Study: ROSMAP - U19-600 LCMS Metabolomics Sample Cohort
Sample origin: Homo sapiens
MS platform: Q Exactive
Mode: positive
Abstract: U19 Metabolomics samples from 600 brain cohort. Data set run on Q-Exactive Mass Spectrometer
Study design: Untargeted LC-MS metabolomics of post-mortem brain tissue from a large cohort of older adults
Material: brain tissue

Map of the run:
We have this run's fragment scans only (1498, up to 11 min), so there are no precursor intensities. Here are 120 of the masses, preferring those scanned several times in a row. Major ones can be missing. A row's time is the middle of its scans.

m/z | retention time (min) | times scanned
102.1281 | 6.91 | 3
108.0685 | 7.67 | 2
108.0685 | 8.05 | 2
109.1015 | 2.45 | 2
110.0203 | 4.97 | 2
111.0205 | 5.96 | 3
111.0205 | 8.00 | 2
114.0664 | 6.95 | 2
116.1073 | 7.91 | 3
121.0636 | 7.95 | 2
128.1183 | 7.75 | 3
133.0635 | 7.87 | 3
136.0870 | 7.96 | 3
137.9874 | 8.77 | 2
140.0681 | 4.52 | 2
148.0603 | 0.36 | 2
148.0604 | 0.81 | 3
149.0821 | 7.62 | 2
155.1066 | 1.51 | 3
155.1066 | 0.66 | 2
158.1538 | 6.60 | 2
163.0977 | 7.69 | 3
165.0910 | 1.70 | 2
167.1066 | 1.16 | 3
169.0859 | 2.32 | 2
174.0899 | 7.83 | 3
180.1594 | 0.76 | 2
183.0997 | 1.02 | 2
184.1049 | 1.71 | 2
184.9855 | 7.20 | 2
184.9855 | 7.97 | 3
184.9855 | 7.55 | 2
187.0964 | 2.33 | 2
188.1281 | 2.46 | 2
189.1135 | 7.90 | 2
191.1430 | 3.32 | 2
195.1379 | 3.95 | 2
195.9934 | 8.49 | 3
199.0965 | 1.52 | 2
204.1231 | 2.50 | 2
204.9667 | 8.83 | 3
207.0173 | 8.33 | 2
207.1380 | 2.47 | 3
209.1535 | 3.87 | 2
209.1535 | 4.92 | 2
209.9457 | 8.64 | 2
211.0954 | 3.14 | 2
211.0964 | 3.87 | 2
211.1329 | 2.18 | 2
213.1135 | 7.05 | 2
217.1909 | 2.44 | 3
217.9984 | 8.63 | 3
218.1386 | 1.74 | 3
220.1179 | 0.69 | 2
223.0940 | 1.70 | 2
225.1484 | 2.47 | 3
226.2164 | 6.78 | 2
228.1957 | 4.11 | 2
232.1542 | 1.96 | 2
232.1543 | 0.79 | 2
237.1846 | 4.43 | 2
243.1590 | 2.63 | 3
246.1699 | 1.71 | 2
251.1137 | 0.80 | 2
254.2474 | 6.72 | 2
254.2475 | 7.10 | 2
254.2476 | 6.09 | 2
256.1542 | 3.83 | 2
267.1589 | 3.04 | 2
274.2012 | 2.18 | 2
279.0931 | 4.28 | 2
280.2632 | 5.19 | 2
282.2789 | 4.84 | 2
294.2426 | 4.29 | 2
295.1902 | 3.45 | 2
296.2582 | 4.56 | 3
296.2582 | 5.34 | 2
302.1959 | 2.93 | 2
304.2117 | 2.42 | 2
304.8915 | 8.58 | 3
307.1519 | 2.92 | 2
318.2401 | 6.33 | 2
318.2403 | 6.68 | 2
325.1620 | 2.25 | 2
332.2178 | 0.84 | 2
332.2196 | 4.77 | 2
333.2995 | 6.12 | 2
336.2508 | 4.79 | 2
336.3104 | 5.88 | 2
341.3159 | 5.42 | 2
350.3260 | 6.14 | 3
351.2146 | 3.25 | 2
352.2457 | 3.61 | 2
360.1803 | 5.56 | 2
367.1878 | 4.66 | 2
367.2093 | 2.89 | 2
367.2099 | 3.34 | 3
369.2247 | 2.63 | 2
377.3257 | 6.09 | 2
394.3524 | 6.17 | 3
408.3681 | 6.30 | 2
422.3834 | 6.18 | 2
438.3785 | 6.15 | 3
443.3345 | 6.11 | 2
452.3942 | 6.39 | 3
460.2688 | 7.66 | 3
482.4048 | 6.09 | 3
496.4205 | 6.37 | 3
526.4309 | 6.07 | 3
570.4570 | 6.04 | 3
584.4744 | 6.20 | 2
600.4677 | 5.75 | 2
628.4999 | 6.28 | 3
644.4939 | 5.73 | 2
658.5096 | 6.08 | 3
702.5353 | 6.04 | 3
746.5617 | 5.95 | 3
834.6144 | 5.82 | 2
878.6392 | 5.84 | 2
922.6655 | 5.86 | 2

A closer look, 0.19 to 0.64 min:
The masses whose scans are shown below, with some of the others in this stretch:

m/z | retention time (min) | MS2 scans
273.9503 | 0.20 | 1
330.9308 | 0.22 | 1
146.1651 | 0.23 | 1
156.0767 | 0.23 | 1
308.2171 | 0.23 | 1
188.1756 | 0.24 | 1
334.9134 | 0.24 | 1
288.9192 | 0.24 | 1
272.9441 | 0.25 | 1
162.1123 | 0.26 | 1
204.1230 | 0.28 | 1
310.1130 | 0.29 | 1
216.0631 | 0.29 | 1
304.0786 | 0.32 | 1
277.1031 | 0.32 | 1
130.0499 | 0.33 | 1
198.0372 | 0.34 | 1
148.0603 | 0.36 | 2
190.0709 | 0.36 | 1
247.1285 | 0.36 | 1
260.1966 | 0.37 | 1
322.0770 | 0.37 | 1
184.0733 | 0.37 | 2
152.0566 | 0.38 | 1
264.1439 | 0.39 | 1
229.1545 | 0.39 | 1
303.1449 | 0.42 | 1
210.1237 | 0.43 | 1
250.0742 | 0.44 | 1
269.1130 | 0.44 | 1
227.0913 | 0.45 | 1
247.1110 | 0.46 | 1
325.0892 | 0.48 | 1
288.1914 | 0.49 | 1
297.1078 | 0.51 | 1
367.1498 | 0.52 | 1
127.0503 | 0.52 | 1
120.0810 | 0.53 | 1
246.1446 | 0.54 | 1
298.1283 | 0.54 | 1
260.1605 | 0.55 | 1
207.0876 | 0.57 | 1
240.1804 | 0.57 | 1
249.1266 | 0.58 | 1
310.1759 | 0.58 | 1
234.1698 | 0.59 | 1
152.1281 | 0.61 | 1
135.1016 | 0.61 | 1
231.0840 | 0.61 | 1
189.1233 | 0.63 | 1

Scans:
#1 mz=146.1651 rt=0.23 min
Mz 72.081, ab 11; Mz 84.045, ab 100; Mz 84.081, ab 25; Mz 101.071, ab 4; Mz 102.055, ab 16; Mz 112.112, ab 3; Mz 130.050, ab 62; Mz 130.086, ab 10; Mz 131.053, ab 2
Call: The ion is C7H20N3+. Some main peaks are unassigned, so the spectrum may be mixed.

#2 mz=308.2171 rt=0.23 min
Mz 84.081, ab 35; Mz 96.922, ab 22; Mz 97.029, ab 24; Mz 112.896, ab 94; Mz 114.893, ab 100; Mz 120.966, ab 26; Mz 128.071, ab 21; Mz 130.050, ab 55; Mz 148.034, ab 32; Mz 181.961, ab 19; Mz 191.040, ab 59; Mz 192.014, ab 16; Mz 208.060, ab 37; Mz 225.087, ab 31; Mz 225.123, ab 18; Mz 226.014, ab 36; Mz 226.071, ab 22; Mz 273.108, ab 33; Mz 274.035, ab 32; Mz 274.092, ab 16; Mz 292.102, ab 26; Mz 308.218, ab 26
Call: Best ion formula, uncertain: C13H30N3O5+. This spectrum alone may not be enough to confirm it. Some main peaks are unassigned, so the spectrum may be mixed.

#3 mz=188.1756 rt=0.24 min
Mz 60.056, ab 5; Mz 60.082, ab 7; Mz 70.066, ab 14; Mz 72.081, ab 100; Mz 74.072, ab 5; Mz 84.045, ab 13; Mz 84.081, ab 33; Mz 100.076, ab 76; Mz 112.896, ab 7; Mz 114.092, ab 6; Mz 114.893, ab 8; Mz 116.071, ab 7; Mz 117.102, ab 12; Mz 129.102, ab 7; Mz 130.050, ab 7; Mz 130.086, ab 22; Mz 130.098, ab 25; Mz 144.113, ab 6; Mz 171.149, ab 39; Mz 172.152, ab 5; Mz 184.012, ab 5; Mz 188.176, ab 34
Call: Likely N1-Acetylspermidine, CC(=O)NCCCNCCCCN (C9H21N3O, [M+H]+). Class: Carboximidic acids and derivatives.
Peaks:
  60.082: C3H10N+ (C6H12N2O lost)
  70.066: C4H8N+ (C5H14N2O lost)
  72.081: C4H10N+ (C5H12N2O lost)
  84.045: C4H6NO+
  84.081: C5H10N+ (C4H12N2O lost)
  100.076: C5H10NO+ (C4H12N2 lost)
  114.092: C6H12NO+ (C3H10N2 lost)
  117.102: C5H13N2O+ (C4H9N lost)
  129.102: C6H13N2O+ (C3H9N lost)
  130.098: C5H12N3O+ (C4H10 lost)
  144.113: C6H14N3O+ (C3H8 lost)
  171.149: C9H19N2O+ (NH3 lost)
  188.176: precursor
Possible structures for C9H21N3O [M+H]+ (probability):
  0.77 N1-Acetylspermidine, CC(=O)NCCCNCCCCN
  0.03 N8-Acetylspermidine, CC(=O)NCCCCNCCCN
  0.20 none of these

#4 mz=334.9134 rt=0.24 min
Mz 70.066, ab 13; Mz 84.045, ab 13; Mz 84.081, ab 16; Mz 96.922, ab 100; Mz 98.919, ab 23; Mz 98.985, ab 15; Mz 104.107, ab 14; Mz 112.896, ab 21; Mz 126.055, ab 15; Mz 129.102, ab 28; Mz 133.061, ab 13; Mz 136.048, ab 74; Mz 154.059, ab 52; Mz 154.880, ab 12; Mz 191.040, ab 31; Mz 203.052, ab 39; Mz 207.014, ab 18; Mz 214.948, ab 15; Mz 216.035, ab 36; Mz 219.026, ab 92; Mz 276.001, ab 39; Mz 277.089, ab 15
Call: Fragments with one fitting formula: 129.102 C6H13N2O+, 126.055 C6H8NO2+, 104.107 C5H14NO+, 84.081 C5H10N+. Often a marker: 84.081 (lysine or pipecolate immonium); isomers are possible.

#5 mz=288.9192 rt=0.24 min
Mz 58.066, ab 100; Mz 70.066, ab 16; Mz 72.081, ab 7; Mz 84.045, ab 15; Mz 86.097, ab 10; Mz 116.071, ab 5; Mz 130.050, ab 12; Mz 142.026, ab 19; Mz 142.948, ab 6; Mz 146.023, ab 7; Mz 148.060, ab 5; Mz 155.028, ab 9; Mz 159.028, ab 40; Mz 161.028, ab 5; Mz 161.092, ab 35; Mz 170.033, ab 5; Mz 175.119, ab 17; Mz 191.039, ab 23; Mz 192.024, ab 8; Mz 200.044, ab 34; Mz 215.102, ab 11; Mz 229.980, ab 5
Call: Reads as inorganic or metal-containing ion. This scan alone may not settle the call.

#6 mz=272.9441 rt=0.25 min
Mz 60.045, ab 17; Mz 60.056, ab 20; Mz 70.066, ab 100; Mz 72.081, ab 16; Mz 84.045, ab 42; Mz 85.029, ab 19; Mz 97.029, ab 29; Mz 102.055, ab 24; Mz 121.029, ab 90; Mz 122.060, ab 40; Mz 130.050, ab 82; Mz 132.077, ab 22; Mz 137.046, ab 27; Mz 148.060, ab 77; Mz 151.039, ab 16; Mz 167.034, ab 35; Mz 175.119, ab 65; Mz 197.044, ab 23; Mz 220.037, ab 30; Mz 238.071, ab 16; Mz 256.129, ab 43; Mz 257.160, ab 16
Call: Reads as inorganic or metal-containing ion. This scan alone may not settle the call.

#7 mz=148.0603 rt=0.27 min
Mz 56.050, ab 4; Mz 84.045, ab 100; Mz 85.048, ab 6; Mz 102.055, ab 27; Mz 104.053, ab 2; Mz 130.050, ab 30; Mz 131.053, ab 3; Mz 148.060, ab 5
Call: [M+H]+ of glutamic acid (C5H9NO4); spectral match. NC(CCC(=O)O)C(=O)O A positional isomer or stereoisomer could give the same spectrum.
Peaks:
  56.050: C3H6N+ (C2H4O4 lost)
  84.045: C4H6NO+ (CH2O2 + H2O lost)
  102.055: C4H8NO2+ (CH2O2 lost)
  130.050: C5H8NO3+ (H2O lost)
  148.060: precursor

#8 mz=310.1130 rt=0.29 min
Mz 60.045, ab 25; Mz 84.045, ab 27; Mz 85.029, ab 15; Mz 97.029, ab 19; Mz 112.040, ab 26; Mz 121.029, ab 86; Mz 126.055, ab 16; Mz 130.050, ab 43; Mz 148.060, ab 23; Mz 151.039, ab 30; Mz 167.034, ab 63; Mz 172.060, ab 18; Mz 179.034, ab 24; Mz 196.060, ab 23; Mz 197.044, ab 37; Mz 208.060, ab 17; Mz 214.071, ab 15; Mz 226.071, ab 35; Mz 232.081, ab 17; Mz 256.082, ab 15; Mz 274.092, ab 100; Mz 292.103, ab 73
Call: [M+H]+ of C11H19NO9; best candidate, uncertain: N-acetylneuraminate, CC(=O)NC1C(O)CC(O)(C(=O)O)OC1C(O)C(O)CO. Class: Organooxygen compounds.
Peaks:
  60.045: C2H6NO+
  84.045: C4H6NO+
  85.029: C4H5O2+
  97.029: C5H5O2+
  112.040: C5H6NO2+ (C6H14O7 lost)
  121.029: C7H5O2+
  126.055: C6H8NO2+ (C5H12O7 lost)
  130.050: C5H8NO3+ (C6H12O6 lost)
  148.060: C5H10NO4+ (C6H10O5 lost)
  151.039: C8H7O3+
  167.034: C8H7O4+
  172.060: C7H10NO4+ (C4H10O5 lost)
  179.034: C9H7O4+
  196.060: C9H10NO4+
  197.044: C9H9O5+
  208.060: C10H10NO4+
  214.071: C9H12NO5+
  226.071: C10H12NO5+
  232.081: C9H14NO6+ (C2H6O3 lost)
  256.082: C11H14NO6+ (3 H2O lost)
  274.092: C11H16NO7+ (2 H2O lost)
  292.103: C11H18NO8+ (H2O lost)
Possible structures for C11H19NO9 [M+H]+ (probability):
  0.63 N-acetylneuraminate, CC(=O)NC1C(O)CC(O)(C(=O)O)OC1C(O)C(O)CO
  0.08 Aceneuramic acid, CC(=O)NC(C(O)CC(=O)C(=O)O)C(O)C(O)C(O)CO
  0.04 CC(=O)NC(C(O)C(O)CO)C1OC(O)(C(=O)O)CC1O
  0.03 CC(=O)NC1C(O)CC2(OC1C(O)C(O)CO)OC2(O)O
  0.22 none of these

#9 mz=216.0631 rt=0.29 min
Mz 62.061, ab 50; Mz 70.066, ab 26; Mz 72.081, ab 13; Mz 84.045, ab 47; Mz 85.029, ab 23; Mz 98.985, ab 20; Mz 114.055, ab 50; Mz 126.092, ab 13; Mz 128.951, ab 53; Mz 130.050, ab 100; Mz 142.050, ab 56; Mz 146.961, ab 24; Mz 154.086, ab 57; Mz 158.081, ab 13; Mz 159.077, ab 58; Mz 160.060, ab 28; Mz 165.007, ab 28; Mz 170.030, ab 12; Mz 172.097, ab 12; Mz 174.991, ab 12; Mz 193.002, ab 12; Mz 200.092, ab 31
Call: Likely glycerol-3-phosphoethanolamine, NCCOP(=O)(O)OCC(O)CO (C5H14NO6P, [M+H]+). Some main peaks are unassigned, so the spectrum may be mixed.

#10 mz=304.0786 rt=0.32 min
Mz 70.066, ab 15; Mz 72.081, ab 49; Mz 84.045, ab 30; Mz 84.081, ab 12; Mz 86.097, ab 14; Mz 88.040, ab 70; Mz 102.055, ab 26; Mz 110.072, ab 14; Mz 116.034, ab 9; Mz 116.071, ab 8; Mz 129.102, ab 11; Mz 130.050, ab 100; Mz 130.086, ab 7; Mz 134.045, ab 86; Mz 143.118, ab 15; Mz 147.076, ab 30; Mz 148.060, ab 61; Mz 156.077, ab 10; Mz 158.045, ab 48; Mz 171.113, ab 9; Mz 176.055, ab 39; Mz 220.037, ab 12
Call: Fragments with one fitting formula: 171.113 C8H15N2O2+, 158.045 C6H8NO4+, 156.077 C6H10N3O2+, 148.060 C5H10NO4+, 147.076 C5H11N2O3+, 143.118 C7H15N2O+, 130.086 C6H12NO2+, 130.050 C5H8NO3+, 116.071 C5H10NO2+, 116.034 C4H6NO3+, 110.072 C5H8N3+, 102.055 C4H8NO2+.

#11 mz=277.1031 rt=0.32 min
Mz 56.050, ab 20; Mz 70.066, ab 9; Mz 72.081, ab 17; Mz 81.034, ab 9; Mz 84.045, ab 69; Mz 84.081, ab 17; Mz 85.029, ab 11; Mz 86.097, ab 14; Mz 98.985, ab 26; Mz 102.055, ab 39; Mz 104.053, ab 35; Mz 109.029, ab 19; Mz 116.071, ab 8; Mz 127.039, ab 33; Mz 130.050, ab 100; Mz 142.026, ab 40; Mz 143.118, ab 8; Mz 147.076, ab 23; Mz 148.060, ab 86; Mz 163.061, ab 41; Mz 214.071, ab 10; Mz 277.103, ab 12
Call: [M+H]+ of C10H16N2O7; best candidate, uncertain: .gamma.-Glutamyl-L-glutamic Acid, NC(CCC(=O)NC(CCC(=O)O)C(=O)O)C(=O)O. Class: Carboxylic acids and derivatives.
Peaks:
  56.050: C3H6N+
  70.066: C4H8N+
  72.081: C4H10N+
  81.034: C5H5O+ (C5H12N2O6 lost)
  84.045: C4H6NO+ (C6H11NO6 lost)
  84.081: C5H10N+ (C5H7NO7 lost)
  85.029: C4H5O2+ (C6H12N2O5 lost)
  86.097: C5H12N+ (C5H5NO7 lost)
  102.055: C4H8NO2+ (C6H9NO5 lost)
  109.029: C6H5O2+ (C4H12N2O5 lost)
  116.071: C5H10NO2+ (C5H7NO5 lost)
  127.039: C6H7O3+ (C4H10N2O4 lost)
  130.050: C5H8NO3+ (C5H9NO4 lost)
  142.026: C6H6O4+•
  143.118: C7H15N2O+ (C3H2O6 lost)
  147.076: C5H11N2O3+ (C5H6O4 lost)
  148.060: C5H10NO4+ (C5H7NO3 lost)
  214.071: C9H12NO5+ (CH5NO2 lost)
  277.103: precursor
Possible structures for C10H16N2O7 [M+H]+ (probability):
  0.58 .gamma.-Glutamyl-L-glutamic Acid, NC(CCC(=O)NC(CCC(=O)O)C(=O)O)C(=O)O
  0.11 Glu-glu, NC(CCC(=O)O)C(=O)NC(CCC(=O)O)C(=O)O
  0.03 2-[(4-amino-1-carboxy-4-oxobutyl)amino]pentanedioic acid, NC(=O)CCC(NC(CCC(=O)O)C(=O)O)C(=O)O
  0.28 none of these

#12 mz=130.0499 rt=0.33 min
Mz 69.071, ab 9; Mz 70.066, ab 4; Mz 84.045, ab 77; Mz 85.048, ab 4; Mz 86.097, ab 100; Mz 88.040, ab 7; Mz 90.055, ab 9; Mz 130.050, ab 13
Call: Comes out with scan 7, and the two masses fit one molecule, C5H9NO4, as [M+H]+ there and [M+H-H2O]+ here. That would make the ion C5H8NO3+.

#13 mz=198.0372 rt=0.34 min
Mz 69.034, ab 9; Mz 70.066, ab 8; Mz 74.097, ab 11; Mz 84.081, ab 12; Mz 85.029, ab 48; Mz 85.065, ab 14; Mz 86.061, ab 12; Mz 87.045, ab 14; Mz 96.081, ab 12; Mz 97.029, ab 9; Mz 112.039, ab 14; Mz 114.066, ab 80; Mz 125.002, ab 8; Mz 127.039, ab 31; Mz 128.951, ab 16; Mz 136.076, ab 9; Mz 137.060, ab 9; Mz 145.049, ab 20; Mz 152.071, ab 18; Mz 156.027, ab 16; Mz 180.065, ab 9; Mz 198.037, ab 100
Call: Best ion formula, uncertain: C6H9NNaO5+.
Peaks:
  69.034: C4H5O+ (C2H4NNaO4 lost)
  70.066: C4H8N+ (C2HNaO5 lost)
  85.029: C4H5O2+ (C2H4NNaO3 lost)
  85.065: C5H9O+ (CNNaO4 lost)
  86.061: C4H8NO+ (C2HNaO4 lost)
  87.045: C4H7O2+ (C2H2NNaO3 lost)
  97.029: C5H5O2+ (CH4NNaO3 lost)
  112.039: C5H6NO2+ (CH3NaO3 lost)
  127.039: C6H7O3+ (H2NNaO2 lost)
  145.049: C6H9O4+ (NNaO lost)
  156.027: C4H7NNaO4+ (C2H2O lost)
  198.037: precursor
Possible structures for C6H9NO5 [M+Na]+ (probability):
  0.04 3-hydroxy-2-(2-oxopropanoylamino)propanoic acid, CC(=O)C(=O)NC(CO)C(=O)O
  0.04 8,9-dihydroxy-2,6-dioxa-4-azabicyclo[3.3.1]nonan-3-one, O=C1NC2OCC(O)C(O1)C2O
  0.04 O=C1NC2OC(CO)C(O)C2O1
  0.88 none of these

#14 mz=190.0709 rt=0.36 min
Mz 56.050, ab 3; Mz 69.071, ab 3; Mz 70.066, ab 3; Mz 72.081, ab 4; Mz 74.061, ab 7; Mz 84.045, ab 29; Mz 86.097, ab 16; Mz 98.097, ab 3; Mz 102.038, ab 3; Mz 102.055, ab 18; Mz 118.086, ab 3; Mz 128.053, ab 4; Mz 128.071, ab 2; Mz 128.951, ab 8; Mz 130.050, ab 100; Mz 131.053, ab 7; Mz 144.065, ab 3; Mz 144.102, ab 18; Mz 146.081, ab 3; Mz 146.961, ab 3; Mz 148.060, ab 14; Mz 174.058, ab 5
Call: [M+H]+ of C7H11NO5; best candidate, uncertain: N-acetyl-dl-glutamic acid, CC(=O)NC(CCC(=O)O)C(=O)O. Class: Carboxylic acids and derivatives.
Peaks:
  74.061: C3H8NO+ (C4H4O4 lost)
  84.045: C4H6NO+ (C3H6O4 lost)
  102.055: C4H8NO2+ (C3H4O3 lost)
  130.050: C5H8NO3+ (C2H4O2 lost)
  148.060: C5H10NO4+ (C2H2O lost)
Possible structures for C7H11NO5 [M+H]+ (probability):
  0.61 N-acetyl-dl-glutamic acid, CC(=O)NC(CCC(=O)O)C(=O)O
  0.39 none of these

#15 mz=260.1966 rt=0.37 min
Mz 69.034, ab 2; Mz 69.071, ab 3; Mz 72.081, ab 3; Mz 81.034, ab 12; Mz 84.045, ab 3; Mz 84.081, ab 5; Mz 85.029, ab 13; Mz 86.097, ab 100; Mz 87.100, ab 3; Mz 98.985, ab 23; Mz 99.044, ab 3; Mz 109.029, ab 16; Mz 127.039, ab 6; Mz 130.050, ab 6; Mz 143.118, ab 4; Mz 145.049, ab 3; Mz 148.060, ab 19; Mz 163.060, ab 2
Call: Ion C12H26N3O3+, likely [M+H]+ of C12H25N3O3; structure open.
Peaks:
  81.034: C5H5O+
  84.081: C5H10N+ (C7H16N2O3 lost)
  85.029: C4H5O2+ (C8H21N3O lost)
  86.097: C5H12N+ (C7H14N2O3 lost)
  109.029: C6H5O2+
  127.039: C6H7O3+
  130.050: C5H8NO3+ (C7H18N2 lost)

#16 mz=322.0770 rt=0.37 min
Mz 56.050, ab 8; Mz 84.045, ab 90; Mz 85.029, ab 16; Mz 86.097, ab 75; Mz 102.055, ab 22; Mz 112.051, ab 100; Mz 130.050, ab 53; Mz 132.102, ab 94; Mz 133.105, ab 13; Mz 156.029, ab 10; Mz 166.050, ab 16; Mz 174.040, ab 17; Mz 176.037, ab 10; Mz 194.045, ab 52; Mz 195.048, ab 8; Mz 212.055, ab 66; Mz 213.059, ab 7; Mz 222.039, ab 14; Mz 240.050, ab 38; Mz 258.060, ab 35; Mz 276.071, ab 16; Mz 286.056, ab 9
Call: Ion C11H16NO10+, likely [M+H]+ of C11H15NO10; structure open.
Peaks:
  56.050: C3H6N+
  84.045: C4H6NO+
  85.029: C4H5O2+
  86.097: C5H12N+
  102.055: C4H8NO2+
  130.050: C5H8NO3+ (C6H8O7 lost)
  156.029: C6H6NO4+ (C5H10O6 lost)
  166.050: C8H8NO3+ (C3H8O7 lost)
  174.040: C6H8NO5+ (C5H8O5 lost)
  194.045: C9H8NO4+
  212.055: C9H10NO5+ (C2H6O5 lost)
  222.039: C10H8NO5+
  240.050: C10H10NO6+
  258.060: C10H12NO7+ (CH2O2 + H2O lost)
  276.071: C10H14NO8+ (CH2O2 lost)
  286.056: C11H12NO8+ (2 H2O lost)
Possible structures for C11H15NO10 [M+H]+ (probability):
  0.41 O=C(O)CCC(NC(=O)CC(O)(CC(=O)O)C(=O)O)C(=O)O
  0.08 O=C(O)CCC(NC(=O)C(O)(CC(=O)O)CC(=O)O)C(=O)O
  0.51 none of these

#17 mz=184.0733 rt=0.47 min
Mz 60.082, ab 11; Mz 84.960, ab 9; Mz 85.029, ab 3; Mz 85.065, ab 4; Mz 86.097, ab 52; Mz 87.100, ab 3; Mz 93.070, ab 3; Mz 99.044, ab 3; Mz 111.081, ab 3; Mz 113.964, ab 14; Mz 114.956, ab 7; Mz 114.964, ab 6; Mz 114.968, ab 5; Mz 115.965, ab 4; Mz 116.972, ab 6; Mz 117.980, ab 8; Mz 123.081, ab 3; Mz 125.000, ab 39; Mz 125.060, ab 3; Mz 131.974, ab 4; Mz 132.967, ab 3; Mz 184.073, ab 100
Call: The ion is C5H15NO4P+. Class: Organonitrogen compounds.
Peaks:
  60.082: C3H10N+ (C2H5O4P lost)
  85.065: C5H9O+
  86.097: C5H12N+ (H3PO4 lost)
  125.000: C2H6O4P+ (C3H9N lost)
  184.073: precursor

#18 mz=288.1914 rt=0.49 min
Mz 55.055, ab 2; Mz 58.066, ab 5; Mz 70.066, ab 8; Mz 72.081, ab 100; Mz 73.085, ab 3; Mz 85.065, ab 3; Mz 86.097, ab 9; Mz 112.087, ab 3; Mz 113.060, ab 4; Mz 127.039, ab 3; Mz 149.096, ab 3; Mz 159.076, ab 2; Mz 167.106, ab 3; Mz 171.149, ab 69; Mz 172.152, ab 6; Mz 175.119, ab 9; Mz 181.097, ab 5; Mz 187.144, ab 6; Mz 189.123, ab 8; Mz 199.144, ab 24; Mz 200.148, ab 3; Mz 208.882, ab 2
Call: Ion C13H26N3O4+, likely [M+H]+ of C13H25N3O4; structure open.
Peaks:
  58.066: C3H8N+
  70.066: C4H8N+
  72.081: C4H10N+
  86.097: C5H12N+
  113.060: C6H9O2+ (C7H17N3O2 lost)
  171.149: C9H19N2O+ (C4H7NO3 lost)
  187.144: C9H19N2O2+ (C4H7NO2 lost)
  189.123: C8H17N2O3+ (C5H9NO lost)
  199.144: C10H19N2O2+ (C3H7NO2 lost)

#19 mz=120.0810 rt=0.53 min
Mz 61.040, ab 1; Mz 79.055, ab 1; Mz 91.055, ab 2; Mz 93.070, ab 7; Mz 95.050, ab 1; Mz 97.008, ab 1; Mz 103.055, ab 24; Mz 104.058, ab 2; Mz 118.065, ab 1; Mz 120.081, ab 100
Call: The ion is C8H10N+.
Peaks:
  91.055: C7H7+ (CH3N lost)
  93.070: C7H9+ (HCN lost)
  103.055: C8H7+ (NH3 lost)
  120.081: precursor

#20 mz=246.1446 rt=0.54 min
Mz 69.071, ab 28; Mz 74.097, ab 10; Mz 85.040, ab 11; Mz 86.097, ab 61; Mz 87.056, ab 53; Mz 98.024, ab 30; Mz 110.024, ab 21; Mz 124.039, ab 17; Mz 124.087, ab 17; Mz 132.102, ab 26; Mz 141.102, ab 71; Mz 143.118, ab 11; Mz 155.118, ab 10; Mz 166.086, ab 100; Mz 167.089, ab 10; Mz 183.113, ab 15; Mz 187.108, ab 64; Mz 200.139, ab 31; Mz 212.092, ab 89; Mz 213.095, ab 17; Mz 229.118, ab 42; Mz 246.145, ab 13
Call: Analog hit: aspartylleucine | CC(C)CC(NC(=O)C(N)CC(=O)O)C(=O)O | [M+H]+ | delta -0.9840 | +HN -O. Ion C10H20N3O4+, neutral C10H19N3O4. Treat the relationship as a lead only.
Peaks:
  69.071: C5H9+ (C5H11N3O4 lost)
  85.040: C3H5N2O+ (C7H15NO3 lost)
  86.097: C5H12N+ (C5H8N2O4 lost)
  87.056: C3H7N2O+ (C7H13NO3 lost)
  98.024: C4H4NO2+ (C6H16N2O2 lost)
  110.024: C5H4NO2+
  124.039: C6H6NO2+
  132.102: C6H14NO2+ (C4H6N2O2 lost)
  141.102: C7H13N2O+ (C3H7NO3 lost)
  143.118: C7H15N2O+ (C3H5NO3 lost)
  155.118: C8H15N2O+ (C2H5NO3 lost)
  166.086: C9H12NO2+
  183.113: C9H15N2O2+ (CH5NO2 lost)
  187.108: C8H15N2O3+ (C2H5NO lost)
  200.139: C9H18N3O2+ (CH2O2 lost)
  229.118: C10H17N2O4+ (NH3 lost)
  246.145: precursor

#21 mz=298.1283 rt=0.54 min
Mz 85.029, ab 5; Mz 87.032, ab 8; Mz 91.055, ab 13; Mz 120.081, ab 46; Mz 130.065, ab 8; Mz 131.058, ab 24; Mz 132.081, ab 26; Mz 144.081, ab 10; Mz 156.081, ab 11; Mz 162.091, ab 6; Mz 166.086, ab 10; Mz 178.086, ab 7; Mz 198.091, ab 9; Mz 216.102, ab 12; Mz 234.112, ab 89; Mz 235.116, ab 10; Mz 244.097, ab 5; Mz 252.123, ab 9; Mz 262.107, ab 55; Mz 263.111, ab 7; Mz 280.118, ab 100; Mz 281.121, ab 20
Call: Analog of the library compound (O=CC(NC(Cc1ccccc1)C(=O)O)C(O)C(O)C(O)CO); mass difference -30.0106, -CH2O. That gives C14H19NO6 ([M+H]+). The formula is firmer than the structure.
Peaks:
  85.029: C4H5O2+
  91.055: C7H7+
  120.081: C8H10N+ (C6H10O6 lost)
  130.065: C9H8N+ (C5H12O6 lost)
  132.081: C9H10N+ (C5H10O6 lost)
  144.081: C10H10N+ (C4H10O6 lost)
  156.081: C11H10N+
  162.091: C10H12NO+ (C4H8O5 lost)
  166.086: C9H12NO2+ (C5H8O4 lost)
  178.086: C10H12NO2+ (C4H8O4 lost)
  198.091: C13H12NO+
  216.102: C13H14NO2+
  234.112: C13H16NO3+ (CH2O2 + H2O lost)
  244.097: C14H14NO3+ (3 H2O lost)
  252.123: C13H18NO4+ (CH2O2 lost)
  262.107: C14H16NO4+ (2 H2O lost)
  280.118: C14H18NO5+ (H2O lost)

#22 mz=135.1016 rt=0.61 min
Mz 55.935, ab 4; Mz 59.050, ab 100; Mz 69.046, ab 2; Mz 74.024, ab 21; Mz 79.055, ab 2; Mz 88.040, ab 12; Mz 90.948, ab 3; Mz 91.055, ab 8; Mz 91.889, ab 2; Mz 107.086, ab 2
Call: Ion C6H15O3+, likely [M+H]+ of C6H14O3; structure open. Class: Organooxygen compounds.
Peaks:
  59.050: C3H7O+ (C3H8O2 lost)

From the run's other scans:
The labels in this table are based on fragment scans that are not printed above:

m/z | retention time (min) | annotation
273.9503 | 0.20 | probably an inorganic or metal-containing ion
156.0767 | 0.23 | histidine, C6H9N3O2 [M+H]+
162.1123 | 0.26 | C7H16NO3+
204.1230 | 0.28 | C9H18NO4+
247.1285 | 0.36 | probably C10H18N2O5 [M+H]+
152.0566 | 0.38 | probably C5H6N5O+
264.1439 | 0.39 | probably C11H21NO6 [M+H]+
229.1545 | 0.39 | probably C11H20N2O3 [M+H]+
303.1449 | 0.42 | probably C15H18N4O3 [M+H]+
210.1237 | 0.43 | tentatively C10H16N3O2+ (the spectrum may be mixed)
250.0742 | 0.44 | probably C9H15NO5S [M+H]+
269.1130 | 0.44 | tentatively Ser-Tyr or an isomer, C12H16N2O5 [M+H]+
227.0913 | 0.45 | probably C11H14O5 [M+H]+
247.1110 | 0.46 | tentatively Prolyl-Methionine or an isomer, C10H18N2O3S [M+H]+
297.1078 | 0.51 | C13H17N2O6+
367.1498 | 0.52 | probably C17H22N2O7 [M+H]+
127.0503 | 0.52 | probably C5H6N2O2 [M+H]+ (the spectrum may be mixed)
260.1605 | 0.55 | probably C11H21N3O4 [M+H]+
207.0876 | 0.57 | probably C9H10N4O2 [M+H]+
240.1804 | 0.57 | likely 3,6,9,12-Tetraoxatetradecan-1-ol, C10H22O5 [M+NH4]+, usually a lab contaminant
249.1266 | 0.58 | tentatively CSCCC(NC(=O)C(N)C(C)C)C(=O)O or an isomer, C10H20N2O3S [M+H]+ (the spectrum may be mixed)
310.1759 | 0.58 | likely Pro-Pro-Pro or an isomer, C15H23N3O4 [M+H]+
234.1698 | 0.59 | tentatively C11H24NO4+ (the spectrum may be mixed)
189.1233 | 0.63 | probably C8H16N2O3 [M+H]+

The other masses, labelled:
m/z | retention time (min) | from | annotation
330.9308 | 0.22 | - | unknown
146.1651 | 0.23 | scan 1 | probably C7H20N3+ (the spectrum may be mixed)
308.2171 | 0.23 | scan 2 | tentatively C13H30N3O5+ (the spectrum may be mixed)
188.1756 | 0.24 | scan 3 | likely N1-Acetylspermidine, C9H21N3O [M+H]+
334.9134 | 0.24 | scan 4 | unknown
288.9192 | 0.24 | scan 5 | probably an inorganic or metal-containing ion
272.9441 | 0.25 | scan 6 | probably an inorganic or metal-containing ion
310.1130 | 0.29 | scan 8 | tentatively N-acetylneuraminate, C11H19NO9 [M+H]+
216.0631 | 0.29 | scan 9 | likely glycerol-3-phosphoethanolamine, C5H14NO6P [M+H]+ (the spectrum may be mixed)
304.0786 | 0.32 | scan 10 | unknown
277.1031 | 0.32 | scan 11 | tentatively .gamma.-Glutamyl-L-glutamic Acid, C10H16N2O7 [M+H]+
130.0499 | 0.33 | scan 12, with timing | probably [M+H-H2O]+ of the molecule that gives 148.0603 (putatively glutamic acid)
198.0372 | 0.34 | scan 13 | tentatively C6H9NNaO5+
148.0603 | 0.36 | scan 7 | putatively glutamic acid, C5H9NO4 [M+H]+
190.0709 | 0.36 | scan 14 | tentatively N-acetyl-dl-glutamic acid, C7H11NO5 [M+H]+
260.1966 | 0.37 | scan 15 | probably C12H25N3O3 [M+H]+
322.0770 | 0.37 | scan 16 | probably C11H15NO10 [M+H]+
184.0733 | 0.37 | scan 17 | C5H15NO4P+
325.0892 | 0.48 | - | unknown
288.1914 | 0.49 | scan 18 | probably C13H25N3O4 [M+H]+
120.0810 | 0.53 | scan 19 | C8H10N+
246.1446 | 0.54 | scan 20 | probably C10H19N3O4 [M+H]+
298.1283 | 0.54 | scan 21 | probably C14H19NO6 [M+H]+
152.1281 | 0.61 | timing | probably [M+NH4]+ of the molecule that gives 135.1016 (C6H14O3)
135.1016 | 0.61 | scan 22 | probably C6H14O3 [M+H]+
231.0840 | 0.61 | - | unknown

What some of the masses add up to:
- At 0.36 min, 2 masses probably come from one molecule, putatively glutamic acid (C5H9NO4): 148.0603 [M+H]+ and 130.0499 [M+H-H2O]+.
- At 0.61 min, 2 masses probably come from one molecule, C6H14O3: 135.1016 [M+H]+ and 152.1281 [M+NH4]+.